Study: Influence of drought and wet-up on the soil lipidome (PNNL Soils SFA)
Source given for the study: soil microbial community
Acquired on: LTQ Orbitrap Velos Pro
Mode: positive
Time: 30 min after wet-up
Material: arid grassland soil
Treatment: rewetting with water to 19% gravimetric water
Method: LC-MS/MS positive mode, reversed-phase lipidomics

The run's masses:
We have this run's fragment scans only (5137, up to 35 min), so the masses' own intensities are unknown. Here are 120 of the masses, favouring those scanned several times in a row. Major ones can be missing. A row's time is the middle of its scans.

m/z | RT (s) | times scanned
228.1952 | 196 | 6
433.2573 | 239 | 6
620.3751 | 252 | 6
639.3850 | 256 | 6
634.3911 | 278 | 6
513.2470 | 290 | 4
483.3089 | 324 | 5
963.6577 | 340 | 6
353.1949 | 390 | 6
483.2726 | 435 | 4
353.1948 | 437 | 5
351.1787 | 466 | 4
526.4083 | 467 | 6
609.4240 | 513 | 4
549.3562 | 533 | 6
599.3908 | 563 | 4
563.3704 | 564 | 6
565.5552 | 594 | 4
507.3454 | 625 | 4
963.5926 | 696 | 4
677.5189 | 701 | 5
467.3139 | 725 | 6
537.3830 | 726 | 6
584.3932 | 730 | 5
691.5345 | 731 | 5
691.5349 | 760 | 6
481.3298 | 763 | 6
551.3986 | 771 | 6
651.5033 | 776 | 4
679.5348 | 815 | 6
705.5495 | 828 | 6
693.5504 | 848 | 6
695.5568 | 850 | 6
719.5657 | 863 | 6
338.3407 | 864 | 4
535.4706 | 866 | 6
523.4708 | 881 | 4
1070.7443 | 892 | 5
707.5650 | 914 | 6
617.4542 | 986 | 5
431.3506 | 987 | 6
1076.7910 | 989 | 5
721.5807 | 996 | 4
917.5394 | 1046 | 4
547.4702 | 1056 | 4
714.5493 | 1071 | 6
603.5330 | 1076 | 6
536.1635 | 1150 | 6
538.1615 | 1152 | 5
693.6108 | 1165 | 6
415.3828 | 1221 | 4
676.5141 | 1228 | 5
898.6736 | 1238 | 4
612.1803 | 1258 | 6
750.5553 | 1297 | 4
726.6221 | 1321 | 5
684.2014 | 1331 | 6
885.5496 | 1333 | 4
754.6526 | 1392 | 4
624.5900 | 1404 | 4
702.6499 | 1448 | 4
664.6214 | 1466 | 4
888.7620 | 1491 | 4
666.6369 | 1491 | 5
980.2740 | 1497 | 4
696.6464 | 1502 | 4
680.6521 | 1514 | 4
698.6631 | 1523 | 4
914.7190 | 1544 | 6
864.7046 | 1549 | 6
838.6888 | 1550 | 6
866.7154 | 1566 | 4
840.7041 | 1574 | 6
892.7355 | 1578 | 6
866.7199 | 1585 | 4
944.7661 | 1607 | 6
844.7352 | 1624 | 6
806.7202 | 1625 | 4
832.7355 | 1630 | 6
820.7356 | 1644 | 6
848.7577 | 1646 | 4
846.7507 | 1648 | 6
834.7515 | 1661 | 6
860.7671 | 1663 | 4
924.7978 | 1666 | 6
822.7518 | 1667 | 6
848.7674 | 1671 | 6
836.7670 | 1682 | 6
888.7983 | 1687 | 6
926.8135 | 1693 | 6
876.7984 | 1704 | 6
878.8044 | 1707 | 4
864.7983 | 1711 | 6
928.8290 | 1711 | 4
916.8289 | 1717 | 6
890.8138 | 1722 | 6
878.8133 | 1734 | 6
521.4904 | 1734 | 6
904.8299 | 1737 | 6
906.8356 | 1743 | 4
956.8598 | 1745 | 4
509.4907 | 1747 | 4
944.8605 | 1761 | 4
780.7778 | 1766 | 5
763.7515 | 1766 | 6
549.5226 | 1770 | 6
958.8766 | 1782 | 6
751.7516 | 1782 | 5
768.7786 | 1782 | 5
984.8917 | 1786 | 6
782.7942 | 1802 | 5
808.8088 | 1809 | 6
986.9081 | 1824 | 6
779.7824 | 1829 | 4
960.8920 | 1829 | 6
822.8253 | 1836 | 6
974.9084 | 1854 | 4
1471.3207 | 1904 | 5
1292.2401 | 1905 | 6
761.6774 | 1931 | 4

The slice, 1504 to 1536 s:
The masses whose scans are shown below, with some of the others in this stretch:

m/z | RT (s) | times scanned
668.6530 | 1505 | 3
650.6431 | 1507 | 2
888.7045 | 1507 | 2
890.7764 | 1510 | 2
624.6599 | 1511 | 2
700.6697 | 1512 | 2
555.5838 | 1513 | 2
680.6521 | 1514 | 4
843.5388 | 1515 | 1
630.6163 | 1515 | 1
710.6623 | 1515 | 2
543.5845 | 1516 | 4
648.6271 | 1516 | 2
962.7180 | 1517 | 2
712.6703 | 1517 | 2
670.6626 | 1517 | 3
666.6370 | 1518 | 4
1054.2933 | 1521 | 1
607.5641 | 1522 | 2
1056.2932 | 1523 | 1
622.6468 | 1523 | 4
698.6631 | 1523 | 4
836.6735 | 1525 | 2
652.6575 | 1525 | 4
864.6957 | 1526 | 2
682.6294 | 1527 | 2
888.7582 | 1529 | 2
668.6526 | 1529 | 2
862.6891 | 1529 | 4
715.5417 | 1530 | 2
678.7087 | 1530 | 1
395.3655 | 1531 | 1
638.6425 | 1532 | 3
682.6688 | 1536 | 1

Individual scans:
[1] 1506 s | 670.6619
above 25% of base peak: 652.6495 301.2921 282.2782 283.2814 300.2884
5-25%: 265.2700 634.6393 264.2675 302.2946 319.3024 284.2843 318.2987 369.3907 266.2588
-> Best ion formula, uncertain: C42H86NO4+. What was isolated is the M+2 isotope of that ion.

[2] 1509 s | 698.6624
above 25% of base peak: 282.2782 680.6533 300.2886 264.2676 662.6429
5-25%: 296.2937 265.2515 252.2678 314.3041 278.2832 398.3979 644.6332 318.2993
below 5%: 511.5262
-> Ion C43H88NO5+, likely [M+H]+ of C43H87NO5; structure open. Estimated probability 0.99.
Peak assignments: 252.2678 C17H34N+; 264.2676 C18H34N+; 265.2515 C18H33O+; 278.2832 C19H36N+; 282.2782 C18H36NO+; 296.2937 C19H38NO+; 300.2886 C18H38NO2+; 314.3041 C19H40NO2+; 318.2993 C18H40NO3+; 398.3979 C25H52NO2+; 644.6332 C43H82NO2+ loss of 3 H2O; 662.6429 C43H84NO3+ loss of 2 H2O; 680.6533 C43H86NO4+ loss of H2O

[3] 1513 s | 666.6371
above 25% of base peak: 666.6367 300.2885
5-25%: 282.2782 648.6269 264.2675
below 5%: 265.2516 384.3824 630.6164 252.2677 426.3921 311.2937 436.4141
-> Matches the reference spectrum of Cer 42:1;O3: C42H83NO4, ion [M+H]+. Compound class: ceramide.
Peak assignments: 252.2677 C17H34N+; 264.2675 C18H34N+; 265.2516 C18H33O+; 282.2782 C18H36NO+; 300.2885 C18H38NO2+; 630.6164 C42H80NO2+ loss of 2 H2O; 648.6269 C42H82NO3+ loss of H2O; 666.6367 C42H84NO4+ precursor

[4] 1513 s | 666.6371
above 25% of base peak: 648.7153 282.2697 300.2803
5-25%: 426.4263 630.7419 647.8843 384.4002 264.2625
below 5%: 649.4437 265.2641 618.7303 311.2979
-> Best ion formula, uncertain: C42H84NO4+. A better scan would help confirm this. Much of the strong signal is not assigned to this ion.

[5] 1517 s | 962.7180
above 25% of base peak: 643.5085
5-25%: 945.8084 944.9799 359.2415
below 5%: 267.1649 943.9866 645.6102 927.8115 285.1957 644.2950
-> Ion formula C63H96NO6+; adduct and structure open. Estimated probability 0.97. Class: Glycerolipids. A better scan would help confirm this.
Peak assignments: 359.2415 C19H35O6+

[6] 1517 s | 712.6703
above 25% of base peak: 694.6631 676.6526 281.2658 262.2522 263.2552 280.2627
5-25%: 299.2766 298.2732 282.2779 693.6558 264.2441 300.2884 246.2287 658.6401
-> Ion formula C44H88NO5+; adduct and structure open. What was isolated is the M+2 isotope of that ion.

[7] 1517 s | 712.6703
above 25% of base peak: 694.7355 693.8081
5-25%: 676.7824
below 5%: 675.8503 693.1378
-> Ion formula C44H88NO5+; adduct and structure open. What was isolated is the M+2 isotope of that ion.

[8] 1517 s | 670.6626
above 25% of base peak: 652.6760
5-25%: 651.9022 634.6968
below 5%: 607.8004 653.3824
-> Reads as inorganic or metal-containing ion. Estimated probability 0.65.

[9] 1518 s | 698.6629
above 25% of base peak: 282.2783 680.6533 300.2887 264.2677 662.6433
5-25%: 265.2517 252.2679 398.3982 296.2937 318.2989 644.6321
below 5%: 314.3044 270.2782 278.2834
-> Ion C43H88NO5+, likely [M+H]+ of C43H87NO5; structure open. Estimated probability 0.99.
Peak assignments: 252.2679 C17H34N+; 264.2677 C18H34N+; 265.2517 C18H33O+; 282.2783 C18H36NO+; 296.2937 C19H38NO+; 300.2887 C18H38NO2+; 318.2989 C18H40NO3+; 398.3982 C25H52NO2+; 644.6321 C43H82NO2+ loss of 3 H2O; 662.6433 C43H84NO3+ loss of 2 H2O; 680.6533 C43H86NO4+ loss of H2O

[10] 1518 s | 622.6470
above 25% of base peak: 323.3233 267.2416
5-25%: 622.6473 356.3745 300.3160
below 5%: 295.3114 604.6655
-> Best ion formula, uncertain: C41H84NO2+. A better scan would help confirm this. Much of the strong signal is not assigned to this ion.

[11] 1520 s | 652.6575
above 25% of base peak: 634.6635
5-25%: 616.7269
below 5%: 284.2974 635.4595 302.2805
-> Best ion formula, uncertain: C42H86NO3+. Much of the strong signal is not assigned to this ion.

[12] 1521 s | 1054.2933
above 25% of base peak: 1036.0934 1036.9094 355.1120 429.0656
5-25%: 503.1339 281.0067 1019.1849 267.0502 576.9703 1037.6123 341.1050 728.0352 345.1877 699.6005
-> Reads as siloxane background ion. A better scan would help confirm this. Estimated probability 0.93.

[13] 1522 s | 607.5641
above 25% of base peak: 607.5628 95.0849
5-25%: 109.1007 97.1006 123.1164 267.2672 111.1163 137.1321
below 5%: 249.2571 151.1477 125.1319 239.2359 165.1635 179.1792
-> Ion formula C39H75O4+; adduct and structure open. Estimated probability 1.00. Class: Glycerolipids.
Peak assignments: 95.0849 C7H11+; 97.1006 C7H13+; 109.1007 C8H13+; 111.1163 C8H15+; 123.1164 C9H15+; 125.1319 C9H17+; 137.1321 C10H17+; 151.1477 C11H19+; 165.1635 C12H21+; 179.1792 C13H23+; 239.2359 C16H31O+; 249.2571 C18H33+; 267.2672 C18H35O+; 607.5628 C39H75O4+ precursor

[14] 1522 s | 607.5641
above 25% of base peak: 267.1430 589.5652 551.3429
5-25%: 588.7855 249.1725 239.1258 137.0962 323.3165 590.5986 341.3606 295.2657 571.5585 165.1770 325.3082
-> Ion formula C39H75O4+; adduct and structure open. A better scan would help confirm this.

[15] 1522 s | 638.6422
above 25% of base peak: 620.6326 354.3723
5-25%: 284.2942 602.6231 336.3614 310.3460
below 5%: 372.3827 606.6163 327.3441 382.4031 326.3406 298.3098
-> Probably Cer 41:0;O2, C41H83NO3, as [M+H]+. Estimated probability 0.78.
Peak assignments: 284.2942 C18H38NO+; 310.3460 C21H44N+; 336.3614 C23H46N+; 354.3723 C23H48NO+; 372.3827 C23H50NO2+; 602.6231 C41H80NO+ loss of 2 H2O; 606.6163 C40H80NO2+ loss of CH4O; 620.6326 C41H82NO2+ loss of H2O

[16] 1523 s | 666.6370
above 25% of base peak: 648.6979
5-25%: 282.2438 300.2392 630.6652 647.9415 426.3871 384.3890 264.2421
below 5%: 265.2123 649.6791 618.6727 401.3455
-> Best ion formula, uncertain: C42H84NO4+. Much of the strong signal is not assigned to this ion.

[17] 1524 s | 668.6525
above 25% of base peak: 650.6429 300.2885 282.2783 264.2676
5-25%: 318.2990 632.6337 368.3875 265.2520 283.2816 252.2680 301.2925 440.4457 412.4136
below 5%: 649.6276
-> Probably Cer 42:0;O3, C42H85NO4, as [M+H]+. Estimated probability 0.72.
Peak assignments: 252.2680 C17H34N+; 264.2676 C18H34N+; 265.2520 C18H33O+; 282.2783 C18H36NO+; 300.2885 C18H38NO2+; 318.2990 C18H40NO3+; 368.3875 C24H50NO+; 412.4136 C26H54NO2+; 440.4457 C28H58NO2+; 632.6337 C42H82NO2+ loss of 2 H2O; 650.6429 C42H84NO3+ loss of H2O

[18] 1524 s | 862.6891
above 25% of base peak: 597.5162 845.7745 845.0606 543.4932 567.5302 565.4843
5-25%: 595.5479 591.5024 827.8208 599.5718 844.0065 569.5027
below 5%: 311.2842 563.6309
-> Best ion formula, uncertain: C55H92NO6+. A better scan would help confirm this.

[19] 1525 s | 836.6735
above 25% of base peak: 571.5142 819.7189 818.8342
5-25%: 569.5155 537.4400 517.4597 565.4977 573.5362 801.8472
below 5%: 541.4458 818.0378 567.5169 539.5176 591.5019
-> Ion formula C53H90NO6+; adduct and structure open. Estimated probability 0.97. Class: Glycerolipids. A better scan would help confirm this.
Peak assignments: 517.4597 C34H61O3+; 541.4458 C32H61O6+; 565.4977 C39H65O2+; 569.5155 C38H67NO2+•; 573.5362 C42H69+

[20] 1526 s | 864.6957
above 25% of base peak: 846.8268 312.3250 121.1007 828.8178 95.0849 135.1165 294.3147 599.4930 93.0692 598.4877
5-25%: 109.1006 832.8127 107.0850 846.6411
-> Best ion formula, uncertain: C55H92NO6+. What was isolated is the M+2 isotope of that ion. Estimated probability 0.55.

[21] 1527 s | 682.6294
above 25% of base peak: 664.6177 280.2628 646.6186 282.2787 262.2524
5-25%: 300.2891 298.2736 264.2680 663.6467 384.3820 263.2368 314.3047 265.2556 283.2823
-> Ion formula C42H84NO5+; adduct and structure open. Estimated probability 0.99. Class: Sphingolipids.
Peak assignments: 262.2524 C18H32N+; 263.2368 C18H31O+; 264.2680 C18H34N+; 280.2628 C18H34NO+; 282.2787 C18H36NO+; 298.2736 C18H36NO2+; 300.2891 C18H38NO2+; 314.3047 C19H40NO2+; 384.3820 C24H50NO2+

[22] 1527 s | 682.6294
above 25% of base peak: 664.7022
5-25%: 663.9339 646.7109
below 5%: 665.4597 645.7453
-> Ion formula C42H84NO5+; adduct and structure open. A better scan would help confirm this. Much of the strong signal is not assigned to this ion.

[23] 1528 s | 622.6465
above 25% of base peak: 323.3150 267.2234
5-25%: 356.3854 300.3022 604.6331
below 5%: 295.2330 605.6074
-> Best ion formula, uncertain: C41H84NO2+. A better scan would help confirm this.

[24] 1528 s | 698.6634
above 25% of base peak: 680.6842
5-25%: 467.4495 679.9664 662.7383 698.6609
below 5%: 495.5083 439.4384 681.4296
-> Ion formula C43H88NO5+; adduct and structure open. A better scan would help confirm this. Much of the strong signal is not assigned to this ion.

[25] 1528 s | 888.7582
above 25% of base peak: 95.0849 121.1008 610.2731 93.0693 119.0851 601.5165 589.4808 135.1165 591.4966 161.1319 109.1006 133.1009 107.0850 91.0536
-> Small ions: 161.1319 C12H17+, 135.1165 C10H15+, 133.1009 C10H13+, 121.1008 C9H13+, 119.0851 C9H11+, 109.1006 C8H13+, 107.0850 C8H11+, 95.0849 C7H11+, 93.0693 C7H9+, 91.0536 C7H7+.

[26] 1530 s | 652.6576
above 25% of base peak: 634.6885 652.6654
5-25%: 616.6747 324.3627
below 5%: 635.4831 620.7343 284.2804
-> Best ion formula, uncertain: C42H86NO3+. A better scan would help confirm this. Much of the strong signal is not assigned to this ion.

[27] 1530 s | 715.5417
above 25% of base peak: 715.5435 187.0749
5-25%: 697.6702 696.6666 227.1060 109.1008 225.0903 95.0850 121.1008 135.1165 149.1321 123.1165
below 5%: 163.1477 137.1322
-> Best ion formula, uncertain: C51H71O2+. Estimated probability 0.58.
Peak assignments: 95.0850 C7H11+; 109.1008 C8H13+; 121.1008 C9H13+; 123.1165 C9H15+; 135.1165 C10H15+; 137.1322 C10H17+; 149.1321 C11H17+; 163.1477 C12H19+; 187.0749 C12H11O2+; 225.0903 C15H13O2+; 227.1060 C15H15O2+; 715.5435 C51H71O2+ precursor

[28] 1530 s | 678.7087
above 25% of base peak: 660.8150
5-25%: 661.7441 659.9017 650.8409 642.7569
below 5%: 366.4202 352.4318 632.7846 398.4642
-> Reads as inorganic or metal-containing ion. Estimated probability 0.80.

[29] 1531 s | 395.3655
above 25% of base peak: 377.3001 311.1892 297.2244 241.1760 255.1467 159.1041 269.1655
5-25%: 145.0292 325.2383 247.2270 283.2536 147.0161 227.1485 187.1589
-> Best ion formula, uncertain: C29H47+. A better scan would help confirm this. Much of the strong signal is not assigned to this ion.

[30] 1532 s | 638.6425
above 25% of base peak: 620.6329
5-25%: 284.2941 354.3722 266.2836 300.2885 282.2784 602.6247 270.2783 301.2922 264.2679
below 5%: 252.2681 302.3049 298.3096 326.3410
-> Probably Cer 41:0;O2, C41H83NO3, as [M+H]+. Estimated probability 0.79.
Peak assignments: 252.2681 C17H34N+; 264.2679 C18H34N+; 266.2836 C18H36N+; 270.2783 C17H36NO+; 282.2784 C18H36NO+; 284.2941 C18H38NO+; 300.2885 C18H38NO2+; 302.3049 C18H40NO2+; 354.3722 C23H48NO+; 620.6329 C41H82NO2+ loss of H2O

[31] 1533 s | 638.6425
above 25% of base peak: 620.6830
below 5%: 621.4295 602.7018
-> Ion formula C41H84NO3+; adduct and structure open. A better scan would help confirm this. Much of the strong signal is not assigned to this ion.

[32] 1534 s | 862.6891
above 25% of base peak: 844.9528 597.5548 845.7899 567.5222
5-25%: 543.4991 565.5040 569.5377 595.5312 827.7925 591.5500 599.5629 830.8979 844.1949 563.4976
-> Best ion formula, uncertain: C55H92NO6+.

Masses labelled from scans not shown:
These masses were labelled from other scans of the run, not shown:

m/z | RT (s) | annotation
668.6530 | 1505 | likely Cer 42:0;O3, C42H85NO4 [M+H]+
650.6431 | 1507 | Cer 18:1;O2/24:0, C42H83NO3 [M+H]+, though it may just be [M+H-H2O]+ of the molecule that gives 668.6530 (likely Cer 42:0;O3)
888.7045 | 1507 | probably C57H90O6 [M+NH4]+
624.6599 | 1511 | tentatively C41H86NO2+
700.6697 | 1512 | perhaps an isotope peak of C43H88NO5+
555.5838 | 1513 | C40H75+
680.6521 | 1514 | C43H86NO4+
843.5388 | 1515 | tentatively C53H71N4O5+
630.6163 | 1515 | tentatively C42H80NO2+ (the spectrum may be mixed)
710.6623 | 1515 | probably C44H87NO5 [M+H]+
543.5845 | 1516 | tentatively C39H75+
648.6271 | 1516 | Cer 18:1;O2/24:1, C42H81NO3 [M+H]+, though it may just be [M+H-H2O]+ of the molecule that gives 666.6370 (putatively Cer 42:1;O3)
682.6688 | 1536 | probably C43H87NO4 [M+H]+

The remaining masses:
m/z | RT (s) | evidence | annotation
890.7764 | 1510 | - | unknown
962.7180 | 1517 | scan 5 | probably C63H96NO6+
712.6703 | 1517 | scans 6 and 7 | perhaps an isotope peak of C44H88NO5+
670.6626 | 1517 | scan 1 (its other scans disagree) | perhaps an isotope peak of C42H86NO4+
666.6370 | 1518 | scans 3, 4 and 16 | putatively Cer 42:1;O3, C42H83NO4 [M+H]+
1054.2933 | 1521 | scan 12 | probably a siloxane background ion
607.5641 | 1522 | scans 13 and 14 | C39H75O4+
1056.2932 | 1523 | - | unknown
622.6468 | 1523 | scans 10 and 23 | tentatively C41H84NO2+ (the spectrum may be mixed)
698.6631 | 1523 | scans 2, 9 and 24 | probably C43H87NO5 [M+H]+
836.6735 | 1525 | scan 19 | probably C53H90NO6+
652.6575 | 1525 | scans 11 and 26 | tentatively C42H86NO3+ (the spectrum may be mixed)
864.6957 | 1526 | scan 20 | perhaps an isotope peak of C55H92NO6+
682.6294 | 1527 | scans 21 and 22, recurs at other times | C42H84NO5+ (perhaps background, or a peak's tail)
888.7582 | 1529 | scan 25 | unknown
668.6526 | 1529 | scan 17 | likely Cer 42:0;O3, C42H85NO4 [M+H]+
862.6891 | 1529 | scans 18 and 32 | tentatively C55H92NO6+
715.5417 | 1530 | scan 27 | tentatively C51H71O2+
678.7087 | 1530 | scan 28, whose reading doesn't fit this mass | unknown
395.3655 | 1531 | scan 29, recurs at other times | tentatively C29H47+ (the spectrum may be mixed) (perhaps background, or a peak's tail)
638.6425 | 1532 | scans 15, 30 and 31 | likely Cer 41:0;O2, C41H83NO3 [M+H]+